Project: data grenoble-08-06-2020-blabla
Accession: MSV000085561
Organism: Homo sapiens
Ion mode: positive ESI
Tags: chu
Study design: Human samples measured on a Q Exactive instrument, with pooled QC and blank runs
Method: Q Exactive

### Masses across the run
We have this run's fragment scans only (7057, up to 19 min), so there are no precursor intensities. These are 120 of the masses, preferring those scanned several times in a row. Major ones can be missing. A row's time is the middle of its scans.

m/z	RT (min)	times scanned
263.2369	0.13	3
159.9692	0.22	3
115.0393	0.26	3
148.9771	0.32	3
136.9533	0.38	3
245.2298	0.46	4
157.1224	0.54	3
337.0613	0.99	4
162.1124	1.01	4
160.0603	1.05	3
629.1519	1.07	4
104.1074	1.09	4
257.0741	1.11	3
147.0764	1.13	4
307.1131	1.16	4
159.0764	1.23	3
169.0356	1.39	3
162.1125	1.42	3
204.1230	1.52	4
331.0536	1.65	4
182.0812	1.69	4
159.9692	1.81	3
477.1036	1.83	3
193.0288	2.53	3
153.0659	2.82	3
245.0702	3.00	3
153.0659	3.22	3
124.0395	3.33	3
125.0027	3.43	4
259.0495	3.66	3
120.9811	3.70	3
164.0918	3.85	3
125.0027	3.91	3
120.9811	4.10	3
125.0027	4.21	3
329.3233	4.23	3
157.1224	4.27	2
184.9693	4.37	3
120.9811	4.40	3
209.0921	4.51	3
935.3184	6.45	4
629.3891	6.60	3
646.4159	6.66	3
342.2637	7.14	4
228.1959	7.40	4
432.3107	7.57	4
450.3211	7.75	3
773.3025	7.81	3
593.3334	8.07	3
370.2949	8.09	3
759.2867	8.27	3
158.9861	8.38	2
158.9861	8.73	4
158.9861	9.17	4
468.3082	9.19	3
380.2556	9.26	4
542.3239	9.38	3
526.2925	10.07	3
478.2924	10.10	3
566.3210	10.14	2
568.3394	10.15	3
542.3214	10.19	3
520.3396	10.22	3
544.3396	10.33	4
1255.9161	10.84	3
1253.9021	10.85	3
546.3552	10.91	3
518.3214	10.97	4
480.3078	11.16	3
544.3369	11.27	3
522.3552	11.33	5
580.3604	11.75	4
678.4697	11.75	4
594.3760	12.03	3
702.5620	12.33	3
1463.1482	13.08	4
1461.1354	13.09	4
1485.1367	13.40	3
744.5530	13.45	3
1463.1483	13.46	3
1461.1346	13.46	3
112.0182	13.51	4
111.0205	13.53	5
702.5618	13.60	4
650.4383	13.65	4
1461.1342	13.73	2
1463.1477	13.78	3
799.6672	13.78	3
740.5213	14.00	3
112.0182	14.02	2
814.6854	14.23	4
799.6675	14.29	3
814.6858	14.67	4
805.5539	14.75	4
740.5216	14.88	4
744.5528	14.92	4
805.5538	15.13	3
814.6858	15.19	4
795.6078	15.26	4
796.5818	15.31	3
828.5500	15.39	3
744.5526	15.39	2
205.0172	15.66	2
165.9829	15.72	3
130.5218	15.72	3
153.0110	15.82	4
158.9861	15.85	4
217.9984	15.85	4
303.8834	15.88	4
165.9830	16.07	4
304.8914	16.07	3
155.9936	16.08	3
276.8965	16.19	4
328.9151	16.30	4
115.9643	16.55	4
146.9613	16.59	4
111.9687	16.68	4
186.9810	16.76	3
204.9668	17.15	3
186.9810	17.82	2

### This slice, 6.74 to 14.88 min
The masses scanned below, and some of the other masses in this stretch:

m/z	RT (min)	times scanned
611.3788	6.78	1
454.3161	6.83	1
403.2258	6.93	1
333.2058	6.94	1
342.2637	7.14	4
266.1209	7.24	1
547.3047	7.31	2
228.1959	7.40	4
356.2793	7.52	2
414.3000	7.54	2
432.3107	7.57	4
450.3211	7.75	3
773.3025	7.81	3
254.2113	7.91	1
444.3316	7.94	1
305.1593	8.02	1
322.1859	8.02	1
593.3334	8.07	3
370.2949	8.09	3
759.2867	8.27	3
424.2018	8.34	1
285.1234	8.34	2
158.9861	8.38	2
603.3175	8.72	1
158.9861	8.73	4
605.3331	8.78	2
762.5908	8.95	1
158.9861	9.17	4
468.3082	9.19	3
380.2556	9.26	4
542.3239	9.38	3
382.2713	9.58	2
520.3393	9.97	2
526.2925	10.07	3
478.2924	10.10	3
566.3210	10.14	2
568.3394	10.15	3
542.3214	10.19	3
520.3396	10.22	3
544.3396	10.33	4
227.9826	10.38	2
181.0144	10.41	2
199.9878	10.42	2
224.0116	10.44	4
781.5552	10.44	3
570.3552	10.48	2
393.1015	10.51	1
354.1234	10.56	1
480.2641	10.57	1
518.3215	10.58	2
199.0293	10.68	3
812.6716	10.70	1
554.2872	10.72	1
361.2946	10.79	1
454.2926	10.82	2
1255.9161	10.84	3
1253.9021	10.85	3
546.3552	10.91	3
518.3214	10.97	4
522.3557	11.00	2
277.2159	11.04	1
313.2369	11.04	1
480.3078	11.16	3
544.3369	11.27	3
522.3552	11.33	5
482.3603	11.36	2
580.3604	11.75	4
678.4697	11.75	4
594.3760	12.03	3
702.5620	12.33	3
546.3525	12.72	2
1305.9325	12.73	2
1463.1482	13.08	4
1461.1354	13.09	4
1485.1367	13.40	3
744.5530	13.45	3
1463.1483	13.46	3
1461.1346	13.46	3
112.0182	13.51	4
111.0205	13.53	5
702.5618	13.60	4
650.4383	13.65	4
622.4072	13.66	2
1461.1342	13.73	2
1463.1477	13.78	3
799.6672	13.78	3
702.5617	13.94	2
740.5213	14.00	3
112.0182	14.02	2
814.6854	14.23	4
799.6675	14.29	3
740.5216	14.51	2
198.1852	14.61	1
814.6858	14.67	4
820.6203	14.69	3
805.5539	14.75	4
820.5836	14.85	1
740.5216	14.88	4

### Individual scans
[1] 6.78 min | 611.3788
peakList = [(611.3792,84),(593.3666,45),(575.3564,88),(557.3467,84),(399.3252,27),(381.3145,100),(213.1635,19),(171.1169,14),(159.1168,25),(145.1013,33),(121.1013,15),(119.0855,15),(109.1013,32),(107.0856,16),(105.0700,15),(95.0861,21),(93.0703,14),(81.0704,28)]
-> Ion formula C33H55O10+; adduct and structure open.

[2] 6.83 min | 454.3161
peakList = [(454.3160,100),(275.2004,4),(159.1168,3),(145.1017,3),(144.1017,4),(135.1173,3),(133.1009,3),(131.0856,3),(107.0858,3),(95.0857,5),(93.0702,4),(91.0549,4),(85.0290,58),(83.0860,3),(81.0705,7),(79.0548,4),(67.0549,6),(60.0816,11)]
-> acylcarnitine; CAR 18:3;O2; C25H43NO6; [M+H]+. Only the carbons, unsaturation and extra oxygens of the chain are known.
Fragment ions: m/z 454.3160 precursor; m/z 159.1168 C12H15+; m/z 145.1017 C11H13+; m/z 144.1017 C7H14NO2+; m/z 135.1173 C10H15+; m/z 133.1009 C10H13+; m/z 131.0856 C10H11+; m/z 107.0858 C8H11+; m/z 95.0857 C7H11+; m/z 93.0702 C7H9+; m/z 91.0549 C7H7+; m/z 85.0290 C4H5O2+; m/z 83.0860 C6H11+; m/z 81.0705 C6H9+; m/z 79.0548 C6H7+; m/z 67.0549 C5H7+; m/z 60.0816 C3H10N+

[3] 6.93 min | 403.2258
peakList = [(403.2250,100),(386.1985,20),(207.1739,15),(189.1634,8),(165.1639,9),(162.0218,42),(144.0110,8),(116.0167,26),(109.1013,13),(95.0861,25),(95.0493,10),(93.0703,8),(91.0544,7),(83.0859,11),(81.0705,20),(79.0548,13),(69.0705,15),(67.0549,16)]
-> Likely formula C19H34N2O5S ([M+H]+, ion C19H35N2O5S+). Class: Carboxylic acids and derivatives.
Fragment ions: m/z 403.2250 precursor; m/z 189.1634 C14H21+; m/z 165.1639 C12H21+; m/z 144.0110 C5H6NO2S+; m/z 116.0167 C4H6NOS+; m/z 109.1013 C8H13+; m/z 95.0861 C7H11+; m/z 95.0493 C6H7O+; m/z 93.0703 C7H9+; m/z 91.0544 C7H7+; m/z 83.0859 C6H11+; m/z 81.0705 C6H9+; m/z 79.0548 C6H7+; m/z 69.0705 C5H9+; m/z 67.0549 C5H7+

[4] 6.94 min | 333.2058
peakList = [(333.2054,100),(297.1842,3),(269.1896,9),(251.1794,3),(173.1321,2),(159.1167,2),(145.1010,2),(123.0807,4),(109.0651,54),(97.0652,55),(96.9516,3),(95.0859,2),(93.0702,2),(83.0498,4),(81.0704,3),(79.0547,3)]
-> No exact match. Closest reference: Algestone, CC(=O)C1(O)C(O)CC2C3CC=C4CC(=O)CCC4(C)C3CCC21C ([M+H]+ 347.2217), shifted by -14.0157 (-CH2). Ion C20H29O4+, neutral C20H28O4. Probably one CH2 fewer (demethylated form or lower homolog); the site is not known. Treat the relationship as a lead only.
Fragment ions: m/z 333.2054 precursor; m/z 251.1794 C19H23+; m/z 173.1321 C13H17+; m/z 159.1167 C12H15+; m/z 145.1010 C11H13+; m/z 123.0807 C8H11O+; m/z 109.0651 C7H9O+; m/z 97.0652 C6H9O+; m/z 95.0859 C7H11+; m/z 93.0702 C7H9+; m/z 83.0498 C5H7O+; m/z 81.0704 C6H9+; m/z 79.0547 C6H7+

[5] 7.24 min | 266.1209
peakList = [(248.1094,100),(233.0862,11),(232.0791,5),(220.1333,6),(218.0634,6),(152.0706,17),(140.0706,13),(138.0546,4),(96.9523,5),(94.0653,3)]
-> Low-mass fragments fit 152.0706 C8H10NO2+, 140.0706 C7H10NO2+.

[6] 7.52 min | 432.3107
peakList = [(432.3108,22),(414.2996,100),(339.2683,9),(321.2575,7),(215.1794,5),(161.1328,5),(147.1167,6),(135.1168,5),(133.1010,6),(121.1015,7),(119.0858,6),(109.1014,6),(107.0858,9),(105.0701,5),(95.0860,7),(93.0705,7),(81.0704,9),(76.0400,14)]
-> Glycoursodeoxycholic acid, C26H43NO5, [M+H-H2O]+, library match (level 2). SMILES CC(CCC(=O)NCC(=O)O)C1CCC2C3C(O)CC4CC(O)CCC4(C)C3CCC12C. Compound class: Lipids and lipid-like molecules / Steroids and steroid derivatives.
Fragment ions: m/z 432.3108 precursor; m/z 339.2683 C24H35O+ loss of C2H7NO3; m/z 215.1794 C16H23+; m/z 161.1328 C12H17+; m/z 147.1167 C11H15+; m/z 135.1168 C10H15+; m/z 133.1010 C10H13+; m/z 121.1015 C9H13+; m/z 119.0858 C9H11+; m/z 109.1014 C8H13+; m/z 107.0858 C8H11+; m/z 105.0701 C8H9+; m/z 95.0860 C7H11+; m/z 93.0705 C7H9+; m/z 81.0704 C6H9+; m/z 76.0400 C2H6NO2+

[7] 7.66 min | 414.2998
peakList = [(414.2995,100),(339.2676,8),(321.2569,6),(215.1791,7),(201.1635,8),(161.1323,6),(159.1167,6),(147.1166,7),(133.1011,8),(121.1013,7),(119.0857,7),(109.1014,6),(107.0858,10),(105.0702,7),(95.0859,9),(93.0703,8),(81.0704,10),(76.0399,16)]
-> Comes out with scan 6, and the two masses fit one molecule, C26H43NO5, as [M+H-H2O]+ there and [M+H-2H2O]+ here. So this ion is probably C26H40NO3+.
Fragment ions: m/z 414.2995 precursor; m/z 201.1635 C15H21+; m/z 161.1323 C12H17+; m/z 159.1167 C12H15+; m/z 147.1166 C11H15+; m/z 133.1011 C10H13+; m/z 121.1013 C9H13+; m/z 119.0857 C9H11+; m/z 109.1014 C8H13+; m/z 107.0858 C8H11+; m/z 105.0702 C8H9+; m/z 95.0859 C7H11+; m/z 93.0703 C7H9+; m/z 81.0704 C6H9+; m/z 76.0399 C2H6NO2+

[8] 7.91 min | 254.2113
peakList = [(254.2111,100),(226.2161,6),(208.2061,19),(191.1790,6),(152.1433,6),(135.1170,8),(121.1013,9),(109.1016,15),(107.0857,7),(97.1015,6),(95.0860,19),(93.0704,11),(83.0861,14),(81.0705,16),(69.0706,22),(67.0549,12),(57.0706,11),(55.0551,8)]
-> Ion formula C15H28NO2+; adduct and structure open.
Fragment ions: m/z 254.2111 precursor; m/z 208.2061 C14H26N+ loss of CH2O2; m/z 152.1433 C10H18N+; m/z 135.1170 C10H15+; m/z 121.1013 C9H13+; m/z 109.1016 C8H13+; m/z 107.0857 C8H11+; m/z 97.1015 C7H13+; m/z 95.0860 C7H11+; m/z 93.0704 C7H9+; m/z 83.0861 C6H11+; m/z 81.0705 C6H9+; m/z 69.0706 C5H9+; m/z 67.0549 C5H7+; m/z 57.0706 C4H9+; m/z 55.0551 C4H7+

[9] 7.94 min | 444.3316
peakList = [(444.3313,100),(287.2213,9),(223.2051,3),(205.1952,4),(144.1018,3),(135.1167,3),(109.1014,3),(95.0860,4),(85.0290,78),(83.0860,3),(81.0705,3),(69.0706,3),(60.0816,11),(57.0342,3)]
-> Fragments are those of a acylcarnitine. Mass fits CAR 17:1;O2, C24H45NO6, as [M+H]+. The places of the oxygens and of any double bond are not determined.
Fragment ions: m/z 444.3313 precursor; m/z 205.1952 C15H25+; m/z 95.0860 C7H11+; m/z 85.0290 C4H5O2+; m/z 81.0705 C6H9+; m/z 69.0706 C5H9+; m/z 60.0816 C3H10N+

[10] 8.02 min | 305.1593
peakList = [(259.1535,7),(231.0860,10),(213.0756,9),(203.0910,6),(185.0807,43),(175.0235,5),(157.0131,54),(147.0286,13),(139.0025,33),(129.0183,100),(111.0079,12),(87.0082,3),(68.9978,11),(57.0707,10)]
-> Likely formula C14H24O7 ([M+H]+, ion C14H25O7+). Class: Carboxylic acids and derivatives.
Candidates for C14H24O7 [M+H]+, with the chance of each: CCCCOC(=O)CC(O)(CC(=O)OCC)C(=O)OCC: 6%; 5-butoxy-3-butoxycarbonyl-3-hydroxy-5-oxopentanoic acid, CCCCOC(=O)CC(O)(CC(=O)O)C(=O)OCCCC: 5%; 1,3-Dibutyl citrate, CCCCOC(=O)CC(O)(CC(=O)OCCCC)C(=O)O: 5%; other: 84%
Fragment ions: m/z 185.0807 C9H13O4+; m/z 175.0235 C6H7O6+; m/z 157.0131 C6H5O5+; m/z 147.0286 C5H7O5+; m/z 129.0183 C5H5O4+; m/z 111.0079 C5H3O3+; m/z 68.9978 C3HO2+; m/z 57.0707 C4H9+

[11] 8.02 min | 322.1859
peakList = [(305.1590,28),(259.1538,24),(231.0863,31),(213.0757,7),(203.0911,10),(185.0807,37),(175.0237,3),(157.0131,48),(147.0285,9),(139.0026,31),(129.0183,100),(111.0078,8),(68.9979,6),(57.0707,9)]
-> Appears at about the same time as scan 10, and together they fit one molecule, C14H24O7, as [M+H]+ there and [M+NH4]+ here. [M+NH4]+ of C14H24O7; a weak lead is 1,3-Dibutyl citrate, CCCCOC(=O)CC(O)(CC(=O)OCCCC)C(=O)O or something close to it. Class: Carboxylic acids and derivatives.
Candidates for C14H24O7 [M+NH4]+, with the chance of each: 1,3-Dibutyl citrate, CCCCOC(=O)CC(O)(CC(=O)OCCCC)C(=O)O: 28%; 5-butoxy-3-butoxycarbonyl-3-hydroxy-5-oxopentanoic acid, CCCCOC(=O)CC(O)(CC(=O)O)C(=O)OCCCC: 9%; other: 63%
Fragment ions: m/z 203.0911 C9H15O5+; m/z 157.0131 C6H5O5+; m/z 147.0285 C5H7O5+; m/z 129.0183 C5H5O4+; m/z 111.0078 C5H3O3+; m/z 68.9979 C3HO2+; m/z 57.0707 C4H9+

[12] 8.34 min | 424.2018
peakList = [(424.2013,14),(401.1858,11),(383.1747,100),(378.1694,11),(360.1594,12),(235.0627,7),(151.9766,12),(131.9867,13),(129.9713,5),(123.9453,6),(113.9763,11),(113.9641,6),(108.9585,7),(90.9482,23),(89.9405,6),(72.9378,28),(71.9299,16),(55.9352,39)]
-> Likely iron adduct ion: FeC17H39N3O3Cl+.

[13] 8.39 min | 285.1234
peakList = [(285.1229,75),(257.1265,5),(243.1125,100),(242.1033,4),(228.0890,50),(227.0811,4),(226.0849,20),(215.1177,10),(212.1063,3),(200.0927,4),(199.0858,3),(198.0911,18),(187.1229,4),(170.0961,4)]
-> Likely formula C16H16N2O3 ([M+H]+, ion C16H17N2O3+).

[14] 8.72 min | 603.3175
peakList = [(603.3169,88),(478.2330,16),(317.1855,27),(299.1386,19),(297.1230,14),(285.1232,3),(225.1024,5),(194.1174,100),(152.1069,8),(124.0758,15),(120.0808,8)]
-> Likely formula C34H42N4O6 ([M+H]+, ion C34H43N4O6+). Class: Tetrapyrroles and derivatives.
Fragment ions: m/z 603.3169 precursor; m/z 225.1024 C14H13N2O+; m/z 194.1174 C11H16NO2+; m/z 152.1069 C9H14NO+; m/z 124.0758 C7H10NO+; m/z 120.0808 C8H10N+

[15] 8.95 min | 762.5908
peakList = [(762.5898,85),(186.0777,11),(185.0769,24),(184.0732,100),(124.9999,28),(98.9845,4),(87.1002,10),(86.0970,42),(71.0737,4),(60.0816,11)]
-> Tentative composition C42H83NO8P+. The selected precursor is its M+2 isotope peak.

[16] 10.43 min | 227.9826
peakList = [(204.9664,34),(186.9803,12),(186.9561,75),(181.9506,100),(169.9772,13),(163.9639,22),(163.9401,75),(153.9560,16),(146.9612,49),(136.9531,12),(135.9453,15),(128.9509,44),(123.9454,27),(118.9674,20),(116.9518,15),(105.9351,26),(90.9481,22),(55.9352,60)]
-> Reads as inorganic or metal-containing ion.

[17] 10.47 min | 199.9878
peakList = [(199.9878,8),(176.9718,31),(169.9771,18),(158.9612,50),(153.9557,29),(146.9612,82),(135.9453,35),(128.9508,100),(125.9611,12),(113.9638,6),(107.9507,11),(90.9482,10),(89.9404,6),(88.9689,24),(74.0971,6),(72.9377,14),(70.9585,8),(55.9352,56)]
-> Reads as inorganic or metal-containing ion.

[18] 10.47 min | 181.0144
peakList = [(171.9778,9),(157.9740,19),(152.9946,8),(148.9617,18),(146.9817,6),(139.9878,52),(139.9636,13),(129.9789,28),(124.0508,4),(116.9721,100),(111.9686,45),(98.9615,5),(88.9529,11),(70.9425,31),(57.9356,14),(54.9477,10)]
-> Reads as inorganic or metal-containing ion.

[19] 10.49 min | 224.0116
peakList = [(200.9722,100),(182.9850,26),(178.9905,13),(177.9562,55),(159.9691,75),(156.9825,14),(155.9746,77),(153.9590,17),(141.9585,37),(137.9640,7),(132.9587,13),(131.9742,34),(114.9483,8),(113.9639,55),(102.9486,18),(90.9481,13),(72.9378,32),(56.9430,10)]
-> Reads as inorganic or metal-containing ion.

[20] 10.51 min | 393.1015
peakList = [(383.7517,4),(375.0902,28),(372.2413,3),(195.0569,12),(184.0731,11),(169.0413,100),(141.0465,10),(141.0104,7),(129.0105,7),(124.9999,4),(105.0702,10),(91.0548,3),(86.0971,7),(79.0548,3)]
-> C19H19ClFN2O4+ fits the precursor's mass; [M+H]+ of C19H18ClFN2O4. Structure not assigned.
Fragment ions: m/z 105.0702 C8H9+; m/z 86.0971 C5H12N+

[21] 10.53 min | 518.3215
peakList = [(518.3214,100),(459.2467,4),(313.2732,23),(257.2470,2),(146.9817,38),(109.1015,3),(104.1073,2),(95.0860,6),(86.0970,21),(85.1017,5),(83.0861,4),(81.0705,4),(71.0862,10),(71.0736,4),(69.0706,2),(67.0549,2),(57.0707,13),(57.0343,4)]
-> Probably LPC 16:0, C24H50NO7P, as [M+Na]+.
Fragment ions: m/z 518.3214 precursor; m/z 146.9817 C2H5NaO4P+; m/z 109.1015 C8H13+; m/z 104.1073 C5H14NO+; m/z 95.0860 C7H11+; m/z 86.0970 C5H12N+; m/z 85.1017 C6H13+; m/z 83.0861 C6H11+; m/z 81.0705 C6H9+; m/z 71.0862 C5H11+; m/z 69.0706 C5H9+; m/z 67.0549 C5H7+; m/z 57.0707 C4H9+; m/z 57.0343 C3H5O+

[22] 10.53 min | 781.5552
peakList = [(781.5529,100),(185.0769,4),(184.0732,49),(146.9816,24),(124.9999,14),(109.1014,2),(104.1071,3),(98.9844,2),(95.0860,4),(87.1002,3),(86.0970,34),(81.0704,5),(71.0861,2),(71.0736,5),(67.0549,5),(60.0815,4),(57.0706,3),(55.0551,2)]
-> Tentative composition C42H80NNaO8P+. The selected precursor is its M+1 isotope peak.

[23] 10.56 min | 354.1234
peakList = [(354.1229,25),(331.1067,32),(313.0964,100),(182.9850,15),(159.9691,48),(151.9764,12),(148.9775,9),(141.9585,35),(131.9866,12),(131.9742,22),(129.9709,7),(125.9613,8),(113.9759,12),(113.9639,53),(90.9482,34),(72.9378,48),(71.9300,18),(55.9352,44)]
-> Likely iron adduct ion: FeC15H26N2O4+.

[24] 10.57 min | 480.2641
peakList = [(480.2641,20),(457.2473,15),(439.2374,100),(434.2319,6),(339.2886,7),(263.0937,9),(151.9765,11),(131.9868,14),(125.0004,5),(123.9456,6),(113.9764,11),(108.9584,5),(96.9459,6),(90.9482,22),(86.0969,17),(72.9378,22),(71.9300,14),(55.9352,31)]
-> Low-mass fragments fit 86.0969 C5H12N+.

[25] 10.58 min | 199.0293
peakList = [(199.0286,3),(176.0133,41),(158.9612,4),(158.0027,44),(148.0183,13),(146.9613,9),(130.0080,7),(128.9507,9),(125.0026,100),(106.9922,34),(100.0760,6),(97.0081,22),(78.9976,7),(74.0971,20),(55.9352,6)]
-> Not annotated.

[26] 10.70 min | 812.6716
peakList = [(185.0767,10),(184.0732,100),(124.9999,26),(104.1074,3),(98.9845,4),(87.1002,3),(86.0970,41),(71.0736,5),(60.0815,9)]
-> Probably SM 42:3;O2, C47H91N2O6P, as [M+H]+. The selected precursor is its M+1 isotope peak.

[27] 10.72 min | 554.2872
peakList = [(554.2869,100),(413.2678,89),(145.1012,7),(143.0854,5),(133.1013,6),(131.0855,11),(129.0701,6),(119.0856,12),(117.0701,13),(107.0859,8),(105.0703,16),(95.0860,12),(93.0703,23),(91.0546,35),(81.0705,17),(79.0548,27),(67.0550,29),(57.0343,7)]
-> C28H45NO8P+ fits the precursor's mass; [M+H]+ of C28H44NO8P. Structure not assigned.
Fragment ions: m/z 554.2869 precursor; m/z 145.1012 C11H13+; m/z 143.0854 C11H11+; m/z 133.1013 C10H13+; m/z 131.0855 C10H11+; m/z 129.0701 C10H9+; m/z 119.0856 C9H11+; m/z 117.0701 C9H9+; m/z 107.0859 C8H11+; m/z 105.0703 C8H9+; m/z 95.0860 C7H11+; m/z 93.0703 C7H9+; m/z 91.0546 C7H7+; m/z 81.0705 C6H9+; m/z 79.0548 C6H7+; m/z 67.0550 C5H7+; m/z 57.0343 C3H5O+

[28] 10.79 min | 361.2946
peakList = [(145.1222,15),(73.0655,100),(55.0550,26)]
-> Ion formula C20H41O5+; adduct and structure open.
Fragment ions: m/z 145.1222 C8H17O2+; m/z 73.0655 C4H9O+; m/z 55.0550 C4H7+

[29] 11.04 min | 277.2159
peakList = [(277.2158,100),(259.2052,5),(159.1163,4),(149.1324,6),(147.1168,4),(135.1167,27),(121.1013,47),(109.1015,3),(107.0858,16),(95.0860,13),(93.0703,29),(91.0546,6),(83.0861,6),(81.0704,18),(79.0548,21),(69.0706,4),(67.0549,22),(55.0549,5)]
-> Ion formula C18H29O2+; adduct and structure open. Class: Fatty Acyls.
Fragment ions: m/z 277.2158 precursor; m/z 149.1324 C11H17+; m/z 147.1168 C11H15+; m/z 135.1167 C10H15+; m/z 121.1013 C9H13+; m/z 109.1015 C8H13+; m/z 107.0858 C8H11+; m/z 95.0860 C7H11+; m/z 93.0703 C7H9+; m/z 91.0546 C7H7+; m/z 83.0861 C6H11+; m/z 81.0704 C6H9+; m/z 79.0548 C6H7+; m/z 69.0706 C5H9+; m/z 67.0549 C5H7+; m/z 55.0549 C4H7+

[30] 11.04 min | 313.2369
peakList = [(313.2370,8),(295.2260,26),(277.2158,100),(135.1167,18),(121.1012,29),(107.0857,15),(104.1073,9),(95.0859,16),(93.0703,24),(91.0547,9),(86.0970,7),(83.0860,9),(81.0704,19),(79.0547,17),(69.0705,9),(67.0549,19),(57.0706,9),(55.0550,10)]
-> Ion formula C18H33O4+; adduct and structure open.
Fragment ions: m/z 313.2370 precursor; m/z 135.1167 C10H15+; m/z 121.1012 C9H13+; m/z 107.0857 C8H11+; m/z 95.0859 C7H11+; m/z 93.0703 C7H9+; m/z 91.0547 C7H7+; m/z 83.0860 C6H11+; m/z 81.0704 C6H9+; m/z 79.0547 C6H7+; m/z 69.0705 C5H9+; m/z 67.0549 C5H7+; m/z 57.0706 C4H9+; m/z 55.0550 C4H7+

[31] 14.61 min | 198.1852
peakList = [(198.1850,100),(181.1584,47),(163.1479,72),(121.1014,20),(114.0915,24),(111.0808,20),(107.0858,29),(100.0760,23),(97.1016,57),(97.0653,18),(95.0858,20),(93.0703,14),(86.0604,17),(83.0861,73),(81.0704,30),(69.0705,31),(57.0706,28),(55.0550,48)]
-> Ion formula C12H24NO+; adduct and structure open. Class: Fatty Acyls.
Fragment ions: m/z 198.1850 precursor; m/z 181.1584 C12H21O+ loss of NH3; m/z 163.1479 C12H19+ loss of H2O + NH3; m/z 121.1014 C9H13+; m/z 114.0915 C6H12NO+ loss of C6H12; m/z 111.0808 C7H11O+ loss of C5H13N; m/z 107.0858 C8H11+; m/z 100.0760 C5H10NO+ loss of C7H14; m/z 97.1016 C7H13+; m/z 97.0653 C6H9O+; m/z 95.0858 C7H11+; m/z 93.0703 C7H9+; m/z 86.0604 C4H8NO+; m/z 83.0861 C6H11+; m/z 81.0704 C6H9+; m/z 69.0705 C5H9+; m/z 57.0706 C4H9+; m/z 55.0550 C4H7+

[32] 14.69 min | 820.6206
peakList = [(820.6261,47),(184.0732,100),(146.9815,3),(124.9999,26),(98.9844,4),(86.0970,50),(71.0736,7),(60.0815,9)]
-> Likely formula C48H86NO7P ([M+H]+, ion C48H87NO7P+). Class: Glycerophospholipids.
Fragment ions: m/z 820.6261 precursor; m/z 184.0732 C5H15NO4P+; m/z 124.9999 C2H6O4P+; m/z 98.9844 H4O4P+; m/z 86.0970 C5H12N+; m/z 60.0815 C3H10N+

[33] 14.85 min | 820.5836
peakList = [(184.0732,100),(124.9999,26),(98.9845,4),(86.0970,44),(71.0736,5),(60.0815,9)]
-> Ion formula C47H83NO8P+; adduct and structure open. Class: Glycerophospholipids.
Fragment ions: m/z 184.0732 C5H15NO4P+; m/z 124.9999 C2H6O4P+; m/z 86.0970 C5H12N+; m/z 60.0815 C3H10N+

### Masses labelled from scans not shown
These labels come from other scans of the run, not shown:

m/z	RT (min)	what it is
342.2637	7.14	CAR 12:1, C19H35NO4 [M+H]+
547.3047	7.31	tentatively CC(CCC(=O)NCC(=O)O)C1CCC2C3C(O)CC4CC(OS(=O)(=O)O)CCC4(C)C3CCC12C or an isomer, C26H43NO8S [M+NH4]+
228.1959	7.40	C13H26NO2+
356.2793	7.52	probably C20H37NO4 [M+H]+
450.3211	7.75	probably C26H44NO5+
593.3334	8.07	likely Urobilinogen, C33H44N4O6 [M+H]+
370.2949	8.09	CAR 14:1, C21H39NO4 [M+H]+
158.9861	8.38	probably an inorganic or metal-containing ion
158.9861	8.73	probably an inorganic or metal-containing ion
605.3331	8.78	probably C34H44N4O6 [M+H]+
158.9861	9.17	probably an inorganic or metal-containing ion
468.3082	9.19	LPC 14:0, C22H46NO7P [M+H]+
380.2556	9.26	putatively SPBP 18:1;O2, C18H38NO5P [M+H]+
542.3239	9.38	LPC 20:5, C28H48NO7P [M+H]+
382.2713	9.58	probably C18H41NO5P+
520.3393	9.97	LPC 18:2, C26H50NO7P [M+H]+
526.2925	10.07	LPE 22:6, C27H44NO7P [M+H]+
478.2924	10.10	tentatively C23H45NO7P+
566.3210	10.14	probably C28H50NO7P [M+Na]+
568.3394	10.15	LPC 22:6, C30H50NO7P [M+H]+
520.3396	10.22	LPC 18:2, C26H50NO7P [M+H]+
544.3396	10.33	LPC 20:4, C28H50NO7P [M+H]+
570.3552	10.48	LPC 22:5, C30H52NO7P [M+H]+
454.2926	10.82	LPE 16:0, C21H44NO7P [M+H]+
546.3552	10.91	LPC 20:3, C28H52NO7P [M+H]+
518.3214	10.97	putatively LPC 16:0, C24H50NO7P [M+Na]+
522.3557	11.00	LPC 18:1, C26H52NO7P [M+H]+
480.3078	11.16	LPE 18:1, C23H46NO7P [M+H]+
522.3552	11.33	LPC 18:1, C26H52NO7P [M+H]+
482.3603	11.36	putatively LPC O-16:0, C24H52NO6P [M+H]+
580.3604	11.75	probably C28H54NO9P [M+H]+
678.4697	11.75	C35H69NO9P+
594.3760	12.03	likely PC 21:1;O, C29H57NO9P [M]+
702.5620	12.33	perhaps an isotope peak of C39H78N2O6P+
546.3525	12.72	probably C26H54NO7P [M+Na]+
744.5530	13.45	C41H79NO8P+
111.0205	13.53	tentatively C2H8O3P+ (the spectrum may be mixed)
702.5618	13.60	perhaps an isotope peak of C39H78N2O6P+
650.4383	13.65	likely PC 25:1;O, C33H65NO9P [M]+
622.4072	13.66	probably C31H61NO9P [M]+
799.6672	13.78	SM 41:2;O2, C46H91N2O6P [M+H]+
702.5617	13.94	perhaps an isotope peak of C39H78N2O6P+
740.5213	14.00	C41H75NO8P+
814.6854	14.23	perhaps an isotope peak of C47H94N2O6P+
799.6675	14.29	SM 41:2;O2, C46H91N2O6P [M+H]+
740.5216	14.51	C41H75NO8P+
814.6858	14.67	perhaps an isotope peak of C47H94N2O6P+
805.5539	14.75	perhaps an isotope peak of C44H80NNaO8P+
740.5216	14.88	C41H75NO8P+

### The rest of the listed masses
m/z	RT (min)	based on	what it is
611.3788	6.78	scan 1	probably C33H55O10+
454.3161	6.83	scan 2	CAR 18:3;O2, C25H43NO6 [M+H]+
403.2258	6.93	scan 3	probably C19H34N2O5S [M+H]+
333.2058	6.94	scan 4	probably C20H28O4 [M+H]+
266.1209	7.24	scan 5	unlabelled
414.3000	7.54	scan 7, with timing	probably [M+H-2H2O]+ of the molecule that gives 432.3107 (putatively Glycoursodeoxycholic acid)
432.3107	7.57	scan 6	putatively Glycoursodeoxycholic acid, C26H43NO5 [M+H-H2O]+
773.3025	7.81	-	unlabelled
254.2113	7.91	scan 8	C15H28NO2+
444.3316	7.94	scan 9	CAR 17:1;O2, C24H45NO6 [M+H]+
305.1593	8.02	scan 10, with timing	probably [M+H]+ of the molecule that gives 322.1859 (tentatively 1,3-Dibutyl citrate or an isomer), usually a lab contaminant
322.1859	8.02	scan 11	tentatively 1,3-Dibutyl citrate or an isomer, C14H24O7 [M+NH4]+, usually a lab contaminant
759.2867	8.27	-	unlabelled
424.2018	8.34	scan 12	probably an iron adduct ion
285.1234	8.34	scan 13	probably C16H16N2O3 [M+H]+
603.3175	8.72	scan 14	probably C34H42N4O6 [M+H]+
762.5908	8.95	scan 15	perhaps an isotope peak of C42H83NO8P+
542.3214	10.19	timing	probably [M+Na]+ of the molecule that gives 520.3396 (LPC 18:2)
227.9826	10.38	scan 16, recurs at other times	probably an inorganic or metal-containing ion (perhaps background, or a peak's tail)
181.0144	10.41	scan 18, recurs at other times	probably an inorganic or metal-containing ion (perhaps background, or a peak's tail)
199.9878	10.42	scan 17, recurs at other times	probably an inorganic or metal-containing ion (perhaps background, or a peak's tail)
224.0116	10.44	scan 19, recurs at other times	probably an inorganic or metal-containing ion (perhaps background, or a peak's tail)
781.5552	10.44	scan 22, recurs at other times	perhaps an isotope peak of C42H80NNaO8P+ (perhaps background, or a peak's tail)
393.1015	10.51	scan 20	probably C19H18ClFN2O4 [M+H]+
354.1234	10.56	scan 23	probably an iron adduct ion
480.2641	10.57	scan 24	unlabelled
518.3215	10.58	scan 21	likely LPC 16:0, C24H50NO7P [M+Na]+
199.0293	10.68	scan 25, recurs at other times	unlabelled (perhaps background, or a peak's tail)
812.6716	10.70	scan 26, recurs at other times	perhaps an isotope peak of C47H92N2O6P+ (perhaps background, or a peak's tail)
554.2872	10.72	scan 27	probably C28H44NO8P [M+H]+
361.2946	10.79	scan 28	C20H41O5+
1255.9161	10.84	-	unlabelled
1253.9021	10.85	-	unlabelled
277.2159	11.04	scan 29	C18H29O2+
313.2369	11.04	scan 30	C18H33O4+
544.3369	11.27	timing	probably [M+Na]+ of the molecule that gives 522.3552 (LPC 18:1)
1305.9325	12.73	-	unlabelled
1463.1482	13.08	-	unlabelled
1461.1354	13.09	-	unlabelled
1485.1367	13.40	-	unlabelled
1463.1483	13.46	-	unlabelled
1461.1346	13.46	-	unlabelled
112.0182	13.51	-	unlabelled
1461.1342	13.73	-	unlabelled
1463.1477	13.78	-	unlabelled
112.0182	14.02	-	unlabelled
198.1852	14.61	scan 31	C12H24NO+
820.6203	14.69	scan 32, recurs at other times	probably C48H86NO7P [M+H]+ (perhaps background, or a peak's tail)
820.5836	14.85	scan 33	C47H83NO8P+

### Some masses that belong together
- At 7.57 min, 2 masses probably come from one molecule, putatively Glycoursodeoxycholic acid (C26H43NO5): 432.3107 [M+H-H2O]+ and 414.3000 [M+H-2H2O]+.
- At 8.02 min, 2 masses probably come from one molecule, tentatively 1,3-Dibutyl citrate or an isomer (C14H24O7), usually a lab contaminant: 322.1859 [M+NH4]+ and 305.1593 [M+H]+.
- At 10.22 min, 2 masses probably come from one molecule, LPC 18:2 (C26H50NO7P): 520.3396 [M+H]+ and 542.3214 [M+Na]+.
- At 11.33 min, 2 masses probably come from one molecule, LPC 18:1 (C26H52NO7P): 522.3552 [M+H]+ and 544.3369 [M+Na]+.